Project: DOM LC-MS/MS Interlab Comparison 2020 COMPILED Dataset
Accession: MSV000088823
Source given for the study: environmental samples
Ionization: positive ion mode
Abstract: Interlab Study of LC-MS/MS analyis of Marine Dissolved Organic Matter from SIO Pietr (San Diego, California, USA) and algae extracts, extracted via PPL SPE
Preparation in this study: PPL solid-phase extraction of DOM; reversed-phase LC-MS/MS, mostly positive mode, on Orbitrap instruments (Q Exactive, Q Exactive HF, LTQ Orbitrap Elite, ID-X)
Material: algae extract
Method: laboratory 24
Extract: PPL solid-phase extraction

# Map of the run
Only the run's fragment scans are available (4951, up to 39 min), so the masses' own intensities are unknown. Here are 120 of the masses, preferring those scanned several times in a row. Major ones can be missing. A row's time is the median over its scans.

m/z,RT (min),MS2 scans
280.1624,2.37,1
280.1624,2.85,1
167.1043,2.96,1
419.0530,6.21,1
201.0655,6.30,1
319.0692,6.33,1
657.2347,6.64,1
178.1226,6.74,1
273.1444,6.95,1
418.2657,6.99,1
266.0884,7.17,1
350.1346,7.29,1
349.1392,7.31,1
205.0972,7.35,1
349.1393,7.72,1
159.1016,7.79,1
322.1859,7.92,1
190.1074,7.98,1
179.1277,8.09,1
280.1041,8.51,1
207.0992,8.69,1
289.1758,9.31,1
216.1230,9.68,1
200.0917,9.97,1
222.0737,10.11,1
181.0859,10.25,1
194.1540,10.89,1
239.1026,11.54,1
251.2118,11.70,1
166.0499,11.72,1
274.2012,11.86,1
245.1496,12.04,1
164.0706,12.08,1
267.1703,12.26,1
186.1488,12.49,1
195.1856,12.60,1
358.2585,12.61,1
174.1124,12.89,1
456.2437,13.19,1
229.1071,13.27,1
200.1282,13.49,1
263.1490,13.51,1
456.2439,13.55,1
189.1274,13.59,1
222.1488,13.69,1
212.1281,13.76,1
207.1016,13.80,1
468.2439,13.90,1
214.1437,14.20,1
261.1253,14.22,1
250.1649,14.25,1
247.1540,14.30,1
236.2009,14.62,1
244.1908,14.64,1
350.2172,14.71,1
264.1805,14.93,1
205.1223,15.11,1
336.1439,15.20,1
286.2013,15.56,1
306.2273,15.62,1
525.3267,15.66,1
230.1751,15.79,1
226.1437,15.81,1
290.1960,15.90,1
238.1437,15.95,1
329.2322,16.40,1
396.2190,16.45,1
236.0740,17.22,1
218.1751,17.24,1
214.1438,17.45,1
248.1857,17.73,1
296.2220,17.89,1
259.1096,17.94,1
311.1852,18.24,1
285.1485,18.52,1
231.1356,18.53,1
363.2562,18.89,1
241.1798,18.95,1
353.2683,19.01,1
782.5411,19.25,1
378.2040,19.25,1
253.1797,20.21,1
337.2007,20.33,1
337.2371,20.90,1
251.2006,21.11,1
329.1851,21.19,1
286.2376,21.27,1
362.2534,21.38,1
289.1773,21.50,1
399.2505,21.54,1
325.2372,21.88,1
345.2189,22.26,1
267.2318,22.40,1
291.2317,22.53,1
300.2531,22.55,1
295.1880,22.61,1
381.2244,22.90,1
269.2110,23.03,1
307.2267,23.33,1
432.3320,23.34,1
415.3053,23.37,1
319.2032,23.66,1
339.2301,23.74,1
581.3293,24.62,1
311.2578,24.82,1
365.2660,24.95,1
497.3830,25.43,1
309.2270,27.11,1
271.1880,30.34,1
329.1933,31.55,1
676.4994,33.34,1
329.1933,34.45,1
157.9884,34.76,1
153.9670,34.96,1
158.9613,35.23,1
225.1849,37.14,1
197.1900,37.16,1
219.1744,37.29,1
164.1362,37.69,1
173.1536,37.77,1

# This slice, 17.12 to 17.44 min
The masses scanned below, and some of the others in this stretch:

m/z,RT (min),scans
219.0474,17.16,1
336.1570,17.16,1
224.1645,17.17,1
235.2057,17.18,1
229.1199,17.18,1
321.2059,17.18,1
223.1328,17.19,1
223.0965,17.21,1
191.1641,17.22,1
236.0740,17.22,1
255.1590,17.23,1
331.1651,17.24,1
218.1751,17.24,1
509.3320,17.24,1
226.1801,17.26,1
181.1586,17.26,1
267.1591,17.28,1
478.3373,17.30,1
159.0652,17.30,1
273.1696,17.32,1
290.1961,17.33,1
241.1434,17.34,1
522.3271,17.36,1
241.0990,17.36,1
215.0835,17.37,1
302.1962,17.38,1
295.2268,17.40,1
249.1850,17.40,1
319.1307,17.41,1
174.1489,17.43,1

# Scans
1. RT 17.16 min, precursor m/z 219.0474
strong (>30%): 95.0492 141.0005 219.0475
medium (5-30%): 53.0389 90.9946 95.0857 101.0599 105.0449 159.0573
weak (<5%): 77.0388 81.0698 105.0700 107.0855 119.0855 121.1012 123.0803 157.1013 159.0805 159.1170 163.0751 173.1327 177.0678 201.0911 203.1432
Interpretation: The ion is C12H11O2S+. Estimated probability 1.00. Likely class: Benzene and substituted derivatives.
Peak formulas, by exact mass:
219.0475 C12H11O2S+ (precursor)
141.0005 C6H5O2S+ loss of C6H6
105.0700 C8H9+ loss of C4H2O2S
95.0492 C6H7O+ loss of C6H4OS
77.0388 C6H5+ loss of C6H6O2S
53.0389 C4H5+ loss of C8H6O2S

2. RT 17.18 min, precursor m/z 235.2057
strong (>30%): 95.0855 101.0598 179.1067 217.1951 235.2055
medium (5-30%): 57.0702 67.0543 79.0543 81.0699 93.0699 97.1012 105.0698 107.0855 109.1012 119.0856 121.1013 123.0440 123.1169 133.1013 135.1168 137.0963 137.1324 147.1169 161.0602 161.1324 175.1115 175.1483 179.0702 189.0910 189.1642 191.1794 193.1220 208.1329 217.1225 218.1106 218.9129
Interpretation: The ion is C16H27O+. Estimated probability 0.99.
Peak formulas, by exact mass:
235.2055 C16H27O+ (precursor)
217.1951 C16H25+ loss of H2O
191.1794 C14H23+ loss of C2H4O
189.1642 C14H21+ loss of C2H6O
175.1483 C13H19+ loss of C3H8O
161.1324 C12H17+ loss of C4H10O
147.1169 C11H15+ loss of C5H12O
137.1324 C10H17+ loss of C6H10O
137.0963 C9H13O+ loss of C7H14
135.1168 C10H15+ loss of C6H12O
133.1013 C10H13+ loss of C6H14O
123.1169 C9H15+ loss of C7H12O
119.0856 C9H11+ loss of C7H16O
109.1012 C8H13+ loss of C8H14O
107.0855 C8H11+ loss of C8H16O
105.0698 C8H9+ loss of C8H18O
97.1012 C7H13+ loss of C9H14O
95.0855 C7H11+ loss of C9H16O
93.0699 C7H9+ loss of C9H18O
81.0699 C6H9+ loss of C10H18O
79.0543 C6H7+ loss of C10H20O
67.0543 C5H7+ loss of C11H20O
57.0702 C4H9+ loss of C12H18O

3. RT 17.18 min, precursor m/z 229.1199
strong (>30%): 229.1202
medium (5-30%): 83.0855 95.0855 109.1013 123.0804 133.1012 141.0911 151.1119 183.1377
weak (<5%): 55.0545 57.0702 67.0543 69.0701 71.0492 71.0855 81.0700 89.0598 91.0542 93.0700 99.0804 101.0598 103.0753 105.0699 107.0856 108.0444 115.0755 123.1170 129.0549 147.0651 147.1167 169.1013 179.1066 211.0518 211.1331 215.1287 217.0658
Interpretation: The ion is C13H18NaO2+. This ion alone may not settle the call. Estimated probability 0.98.
Peak formulas, by exact mass:
229.1202 C13H18NaO2+ (precursor)
179.1066 C11H15O2+ loss of C2H3Na
169.1013 C13H13+
151.1119 C10H15O+ loss of C3H3NaO
147.1167 C11H15+ loss of C2H3NaO2
141.0911 C8H13O2+ loss of C5H5Na
133.1012 C10H13+ loss of C3H5NaO2
123.1170 C9H15+ loss of C4H3NaO2
123.0804 C8H11O+ loss of C5H7NaO
115.0755 C6H11O2+ loss of C7H7Na
109.1013 C8H13+ loss of C5H5NaO2
107.0856 C8H11+ loss of C5H7NaO2
105.0699 C8H9+ loss of C5H9NaO2
103.0753 C5H11O2+ loss of C8H7Na
101.0598 C5H9O2+ loss of C8H9Na
99.0804 C6H11O+ loss of C7H7NaO
95.0855 C7H11+ loss of C6H7NaO2
93.0700 C7H9+ loss of C6H9NaO2
91.0542 C7H7+ loss of C6H11NaO2
83.0855 C6H11+ loss of C7H7NaO2
81.0700 C6H9+ loss of C7H9NaO2
71.0855 C5H11+ loss of C8H7NaO2
71.0492 C4H7O+ loss of C9H11NaO
69.0701 C5H9+ loss of C8H9NaO2
67.0543 C5H7+ loss of C8H11NaO2
57.0702 C4H9+ loss of C9H9NaO2
55.0545 C4H7+ loss of C9H11NaO2

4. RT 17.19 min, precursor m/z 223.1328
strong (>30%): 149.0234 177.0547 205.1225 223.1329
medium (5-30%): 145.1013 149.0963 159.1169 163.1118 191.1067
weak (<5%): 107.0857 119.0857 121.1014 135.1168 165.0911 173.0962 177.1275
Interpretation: Likely formula C13H18O3 ([M+H]+, ion C13H19O3+). Much of the strong signal is not assigned to this ion.

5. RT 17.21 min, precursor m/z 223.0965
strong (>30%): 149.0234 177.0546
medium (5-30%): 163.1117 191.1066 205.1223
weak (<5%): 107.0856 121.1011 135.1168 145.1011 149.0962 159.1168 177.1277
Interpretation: [M+H]+ of C12H14O4; a weak lead is Diethyl phthalate, CCOC(=O)c1ccccc1C(=O)OCC or something close to it. Estimated probability 0.59.
Chance of each structure for C12H14O4 [M+H]+:
Diethyl phthalate, CCOC(=O)c1ccccc1C(=O)OCC: 0.23
other: 0.77
Peak formulas, by exact mass:
177.0546 C10H9O3+ loss of C2H6O
149.0234 C8H5O3+ loss of C4H10O
145.1011 C11H13+ loss of CH2O4

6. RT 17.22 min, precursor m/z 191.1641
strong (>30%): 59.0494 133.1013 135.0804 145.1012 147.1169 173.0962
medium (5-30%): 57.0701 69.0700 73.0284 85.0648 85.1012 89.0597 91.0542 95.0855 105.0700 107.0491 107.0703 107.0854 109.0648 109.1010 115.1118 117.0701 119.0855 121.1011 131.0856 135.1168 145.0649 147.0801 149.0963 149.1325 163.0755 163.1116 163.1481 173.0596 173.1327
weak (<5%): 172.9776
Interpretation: Likely formula C10H22O3 ([M+H]+, ion C10H23O3+).

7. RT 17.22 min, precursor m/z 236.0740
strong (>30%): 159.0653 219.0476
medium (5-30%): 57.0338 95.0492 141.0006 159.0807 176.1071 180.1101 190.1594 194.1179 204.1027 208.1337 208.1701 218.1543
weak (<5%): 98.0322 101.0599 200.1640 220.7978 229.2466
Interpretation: [M+NH4]+ of C12H10O2S, probably Diphenylsulfone, O=S(=O)(c1ccccc1)c1ccccc1. Estimated probability 0.82. Likely class: Benzene and substituted derivatives.
Chance of each structure for C12H10O2S [M+NH4]+:
Diphenylsulfone, O=S(=O)(c1ccccc1)c1ccccc1: 0.82
other: 0.18
Peak formulas, by exact mass:
219.0476 C12H11O2S+ loss of NH3
204.1027 C12H14NO2+ loss of S
176.1071 C11H14NO+ loss of COS
159.0807 C11H11O+ loss of CH3NOS
141.0006 C6H5O2S+ (*S(=O)(=O)c1ccccc1)
101.0599 C5H9O2+ loss of C7H5NS
95.0492 C6H7O+ loss of C6H7NOS
57.0338 C3H5O+ loss of C9H9NOS

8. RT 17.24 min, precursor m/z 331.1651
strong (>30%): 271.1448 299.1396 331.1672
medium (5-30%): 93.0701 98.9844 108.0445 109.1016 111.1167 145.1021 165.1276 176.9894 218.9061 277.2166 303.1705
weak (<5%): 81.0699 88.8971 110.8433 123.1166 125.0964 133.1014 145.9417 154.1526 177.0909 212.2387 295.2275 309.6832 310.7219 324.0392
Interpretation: Likely formula C18H22N2O4 ([M+H]+, ion C18H23N2O4+). A better scan would help confirm this. Estimated probability 0.76.
Peak formulas, by exact mass:
331.1672 C18H23N2O4+ (precursor)
303.1705 C17H23N2O3+ loss of CO
299.1396 C17H19N2O3+ loss of CH4O
271.1448 C16H19N2O2+ loss of C2H4O2
177.0909 C11H13O2+ loss of C7H10N2O2
165.1276 C11H17O+ loss of C7H6N2O3
145.1021 C11H13+ loss of C7H10N2O4
133.1014 C10H13+ loss of C8H10N2O4
125.0964 C8H13O+
123.1166 C9H15+
111.1167 C8H15+
109.1016 C8H13+
108.0445 C6H6NO+
93.0701 C7H9+
81.0699 C6H9+

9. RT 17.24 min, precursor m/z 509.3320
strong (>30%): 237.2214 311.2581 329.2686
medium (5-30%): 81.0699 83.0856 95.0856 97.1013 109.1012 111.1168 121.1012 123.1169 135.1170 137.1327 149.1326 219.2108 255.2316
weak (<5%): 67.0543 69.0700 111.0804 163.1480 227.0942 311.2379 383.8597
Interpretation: Likely formula C25H48O10 ([M+H]+, ion C25H49O10+). Estimated probability 0.99.
Peak formulas, by exact mass:
329.2686 C19H37O4+ loss of C6H12O6
311.2581 C19H35O3+ loss of C6H14O7
255.2316 C16H31O2+
237.2214 C16H29O+
219.2108 C16H27+
149.1326 C11H17+
137.1327 C10H17+
135.1170 C10H15+
123.1169 C9H15+
111.1168 C8H15+
109.1012 C8H13+
97.1013 C7H13+
95.0856 C7H11+
83.0856 C6H11+
81.0699 C6H9+
69.0700 C5H9+

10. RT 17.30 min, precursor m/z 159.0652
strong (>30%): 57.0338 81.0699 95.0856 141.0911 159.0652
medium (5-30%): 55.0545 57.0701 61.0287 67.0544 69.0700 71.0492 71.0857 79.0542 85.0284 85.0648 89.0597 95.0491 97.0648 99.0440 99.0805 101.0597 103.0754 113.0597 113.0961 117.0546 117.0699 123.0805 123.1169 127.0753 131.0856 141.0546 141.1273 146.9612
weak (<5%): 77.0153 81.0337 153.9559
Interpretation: Likely formula C7H10O4 ([M+H]+, ion C7H11O4+). Estimated probability 0.84.
Peak formulas, by exact mass:
159.0652 C7H11O4+ (precursor)
141.0546 C7H9O3+ loss of H2O
117.0546 C5H9O3+ loss of C2H2O
113.0597 C6H9O2+ loss of CH2O2
103.0754 C5H11O2+ loss of C2O2
101.0597 C5H9O2+ loss of C2H2O2
99.0440 C5H7O2+ loss of C2H4O2
97.0648 C6H9O+ loss of CH2O3
95.0491 C6H7O+ loss of CH2O2 + H2O
89.0597 C4H9O2+ loss of C3H2O2
85.0648 C5H9O+ loss of C2H2O3
85.0284 C4H5O2+ loss of C3H6O2
81.0699 C6H9+ loss of CH2O4
81.0337 C5H5O+ loss of C2H6O3
79.0542 C6H7+ loss of CH4O4
71.0857 C5H11+ loss of C2O4
71.0492 C4H7O+ loss of C3H4O3
69.0700 C5H9+ loss of C2H2O4
67.0544 C5H7+ loss of C2H4O4
61.0287 C2H5O2+ loss of C5H6O2
57.0701 C4H9+ loss of C3H2O4
57.0338 C3H5O+ loss of C4H6O3
55.0545 C4H7+ loss of C3H4O4

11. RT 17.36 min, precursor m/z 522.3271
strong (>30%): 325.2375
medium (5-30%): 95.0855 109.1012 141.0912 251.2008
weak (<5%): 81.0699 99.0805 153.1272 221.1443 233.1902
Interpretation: Likely formula C25H44O10 ([M+NH4]+, ion C25H48NO10+). Estimated probability 0.96.
Peak formulas, by exact mass:
325.2375 C19H33O4+ loss of C6H15NO6
251.2008 C16H27O2+
141.0912 C8H13O2+
109.1012 C8H13+
99.0805 C6H11O+
95.0855 C7H11+
81.0699 C6H9+

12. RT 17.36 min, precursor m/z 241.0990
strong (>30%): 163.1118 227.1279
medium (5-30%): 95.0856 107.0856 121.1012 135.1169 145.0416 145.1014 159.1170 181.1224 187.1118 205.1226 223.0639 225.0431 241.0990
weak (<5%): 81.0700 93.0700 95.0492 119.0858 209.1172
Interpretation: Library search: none. No confident formula. Fragments with one fitting formula: 163.1118 C11H15O+, 159.1170 C12H15+, 145.1014 C11H13+, 135.1169 C10H15+, 107.0856 C8H11+, 95.0856 C7H11+.

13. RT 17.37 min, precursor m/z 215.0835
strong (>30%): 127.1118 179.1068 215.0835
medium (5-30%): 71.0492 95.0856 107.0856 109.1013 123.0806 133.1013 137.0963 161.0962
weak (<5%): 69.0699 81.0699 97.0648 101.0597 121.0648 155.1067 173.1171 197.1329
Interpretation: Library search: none. Ranked ion formulas (unconfirmed): C11H16ClO2+ 0.16. Neutral losses: HCl to 179.1068. Fragments with one fitting formula: 137.0963 C9H13O+, 133.1013 C10H13+, 127.1118 C8H15O+, 123.0806 C8H11O+, 109.1013 C8H13+, 107.0856 C8H11+, 95.0856 C7H11+, 71.0492 C4H7O+.

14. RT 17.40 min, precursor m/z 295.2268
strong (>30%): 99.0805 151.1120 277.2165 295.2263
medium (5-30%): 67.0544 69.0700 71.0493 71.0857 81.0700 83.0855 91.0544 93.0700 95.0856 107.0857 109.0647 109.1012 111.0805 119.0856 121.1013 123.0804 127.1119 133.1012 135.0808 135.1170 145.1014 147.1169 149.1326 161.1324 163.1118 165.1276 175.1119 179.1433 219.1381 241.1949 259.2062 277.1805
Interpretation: Likely formula C18H30O3 ([M+H]+, ion C18H31O3+). Estimated probability 0.93. Likely class: Fatty Acyls.
Peak formulas, by exact mass:
295.2263 C18H31O3+ (precursor)
277.2165 C18H29O2+ loss of H2O
259.2062 C18H27O+ loss of 2 H2O
241.1949 C18H25+ loss of 3 H2O
179.1433 C12H19O+ loss of C6H12O2
165.1276 C11H17O+ loss of C7H14O2
163.1118 C11H15O+ loss of C7H16O2
161.1324 C12H17+ loss of C6H14O3
151.1120 C10H15O+ loss of C8H16O2
149.1326 C11H17+ loss of C7H14O3
147.1169 C11H15+ loss of C7H16O3
145.1014 C11H13+
135.1170 C10H15+ loss of C8H16O3
135.0808 C9H11O+ loss of C9H20O2
133.1012 C10H13+ loss of C8H18O3
127.1119 C8H15O+ loss of C10H16O2
123.0804 C8H11O+ loss of C10H20O2
119.0856 C9H11+ loss of C9H20O3
111.0805 C7H11O+ loss of C11H20O2
109.1012 C8H13+ loss of C10H18O3
109.0647 C7H9O+ loss of C11H22O2
107.0857 C8H11+ loss of C10H20O3
99.0805 C6H11O+ loss of C12H20O2
95.0856 C7H11+
93.0700 C7H9+
91.0544 C7H7+
83.0855 C6H11+
81.0700 C6H9+
71.0857 C5H11+
71.0493 C4H7O+
69.0700 C5H9+
67.0544 C5H7+

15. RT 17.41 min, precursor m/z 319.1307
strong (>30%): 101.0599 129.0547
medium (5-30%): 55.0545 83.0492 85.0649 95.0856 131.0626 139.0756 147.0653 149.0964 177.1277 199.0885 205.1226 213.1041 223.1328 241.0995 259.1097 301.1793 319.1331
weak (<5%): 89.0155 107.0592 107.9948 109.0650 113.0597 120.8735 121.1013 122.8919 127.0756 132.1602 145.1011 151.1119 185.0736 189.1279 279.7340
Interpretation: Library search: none. Ranked ion formulas (unconfirmed): C14H24O6P+ 0.59; C19H20NaO3+ 0.09. Top candidate: [M+H]+ of C14H23O6P. If C14H24O6P+: peaks explained: 259.1097 C12H20O4P+, 241.0995 C12H18O3P+, 223.1328 C13H19O3+, 205.1226 C13H17O2+, 189.1279 C13H17O+, 177.1277 C12H17O+, 151.1119 C10H15O+, 149.0964 C10H13O+, 145.1011 C11H13+, 139.0756 C8H11O2+, 129.0547 C6H9O3+, 127.0756 C7H11O2+, 113.0597 C6H9O2+, 109.0650 C7H9O+, 101.0599 C5H9O2+, 95.0856 C7H11+, 85.0649 C5H9O+, 83.0492 C5H7O+, 55.0545 C4H7+. Neutral losses: C2H4O2 to 259.1097.

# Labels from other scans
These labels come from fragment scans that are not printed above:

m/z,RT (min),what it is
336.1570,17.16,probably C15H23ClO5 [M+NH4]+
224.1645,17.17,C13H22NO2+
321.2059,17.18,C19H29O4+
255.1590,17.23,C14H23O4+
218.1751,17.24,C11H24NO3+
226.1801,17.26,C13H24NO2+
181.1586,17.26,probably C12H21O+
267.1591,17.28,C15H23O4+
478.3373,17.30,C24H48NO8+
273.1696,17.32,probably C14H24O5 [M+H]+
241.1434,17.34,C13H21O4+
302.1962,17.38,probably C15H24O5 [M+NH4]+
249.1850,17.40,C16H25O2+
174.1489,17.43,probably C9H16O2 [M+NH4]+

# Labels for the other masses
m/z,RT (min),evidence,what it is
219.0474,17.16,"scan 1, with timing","probably [M+H]+ of the molecule that gives 236.0740 (likely Diphenylsulfone), usually a lab contaminant"
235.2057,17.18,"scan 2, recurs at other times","C16H27O+ (perhaps background, or a peak's tail)"
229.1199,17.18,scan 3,probably C13H18NaO2+
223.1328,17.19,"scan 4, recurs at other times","probably C13H18O3 [M+H]+ (the spectrum may be mixed) (perhaps background, or a peak's tail)"
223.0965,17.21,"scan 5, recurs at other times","tentatively Diethyl phthalate or an isomer, C12H14O4 [M+H]+, usually a lab contaminant (perhaps background, or a peak's tail)"
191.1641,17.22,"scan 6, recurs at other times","probably C10H22O3 [M+H]+ (perhaps background, or a peak's tail)"
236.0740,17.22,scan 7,"likely Diphenylsulfone, C12H10O2S [M+NH4]+, usually a lab contaminant"
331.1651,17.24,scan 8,probably C18H22N2O4 [M+H]+
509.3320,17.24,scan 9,probably C25H48O10 [M+H]+
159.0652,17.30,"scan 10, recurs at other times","probably C7H10O4 [M+H]+ (perhaps background, or a peak's tail)"
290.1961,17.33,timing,probably [M+NH4]+ of the molecule that gives 273.1696 (C14H24O5)
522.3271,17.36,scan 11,probably C25H44O10 [M+NH4]+
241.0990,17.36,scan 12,unknown
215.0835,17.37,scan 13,unknown
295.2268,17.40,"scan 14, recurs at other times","probably C18H30O3 [M+H]+ (perhaps background, or a peak's tail)"
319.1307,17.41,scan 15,unknown

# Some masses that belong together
- At 17.22 min, 2 masses probably come from one molecule, likely Diphenylsulfone (C12H10O2S), usually a lab contaminant: 236.0740 [M+NH4]+ and 219.0474 [M+H]+.
- At 17.32 min, 2 masses probably come from one molecule, C14H24O5: 273.1696 [M+H]+ and 290.1961 [M+NH4]+.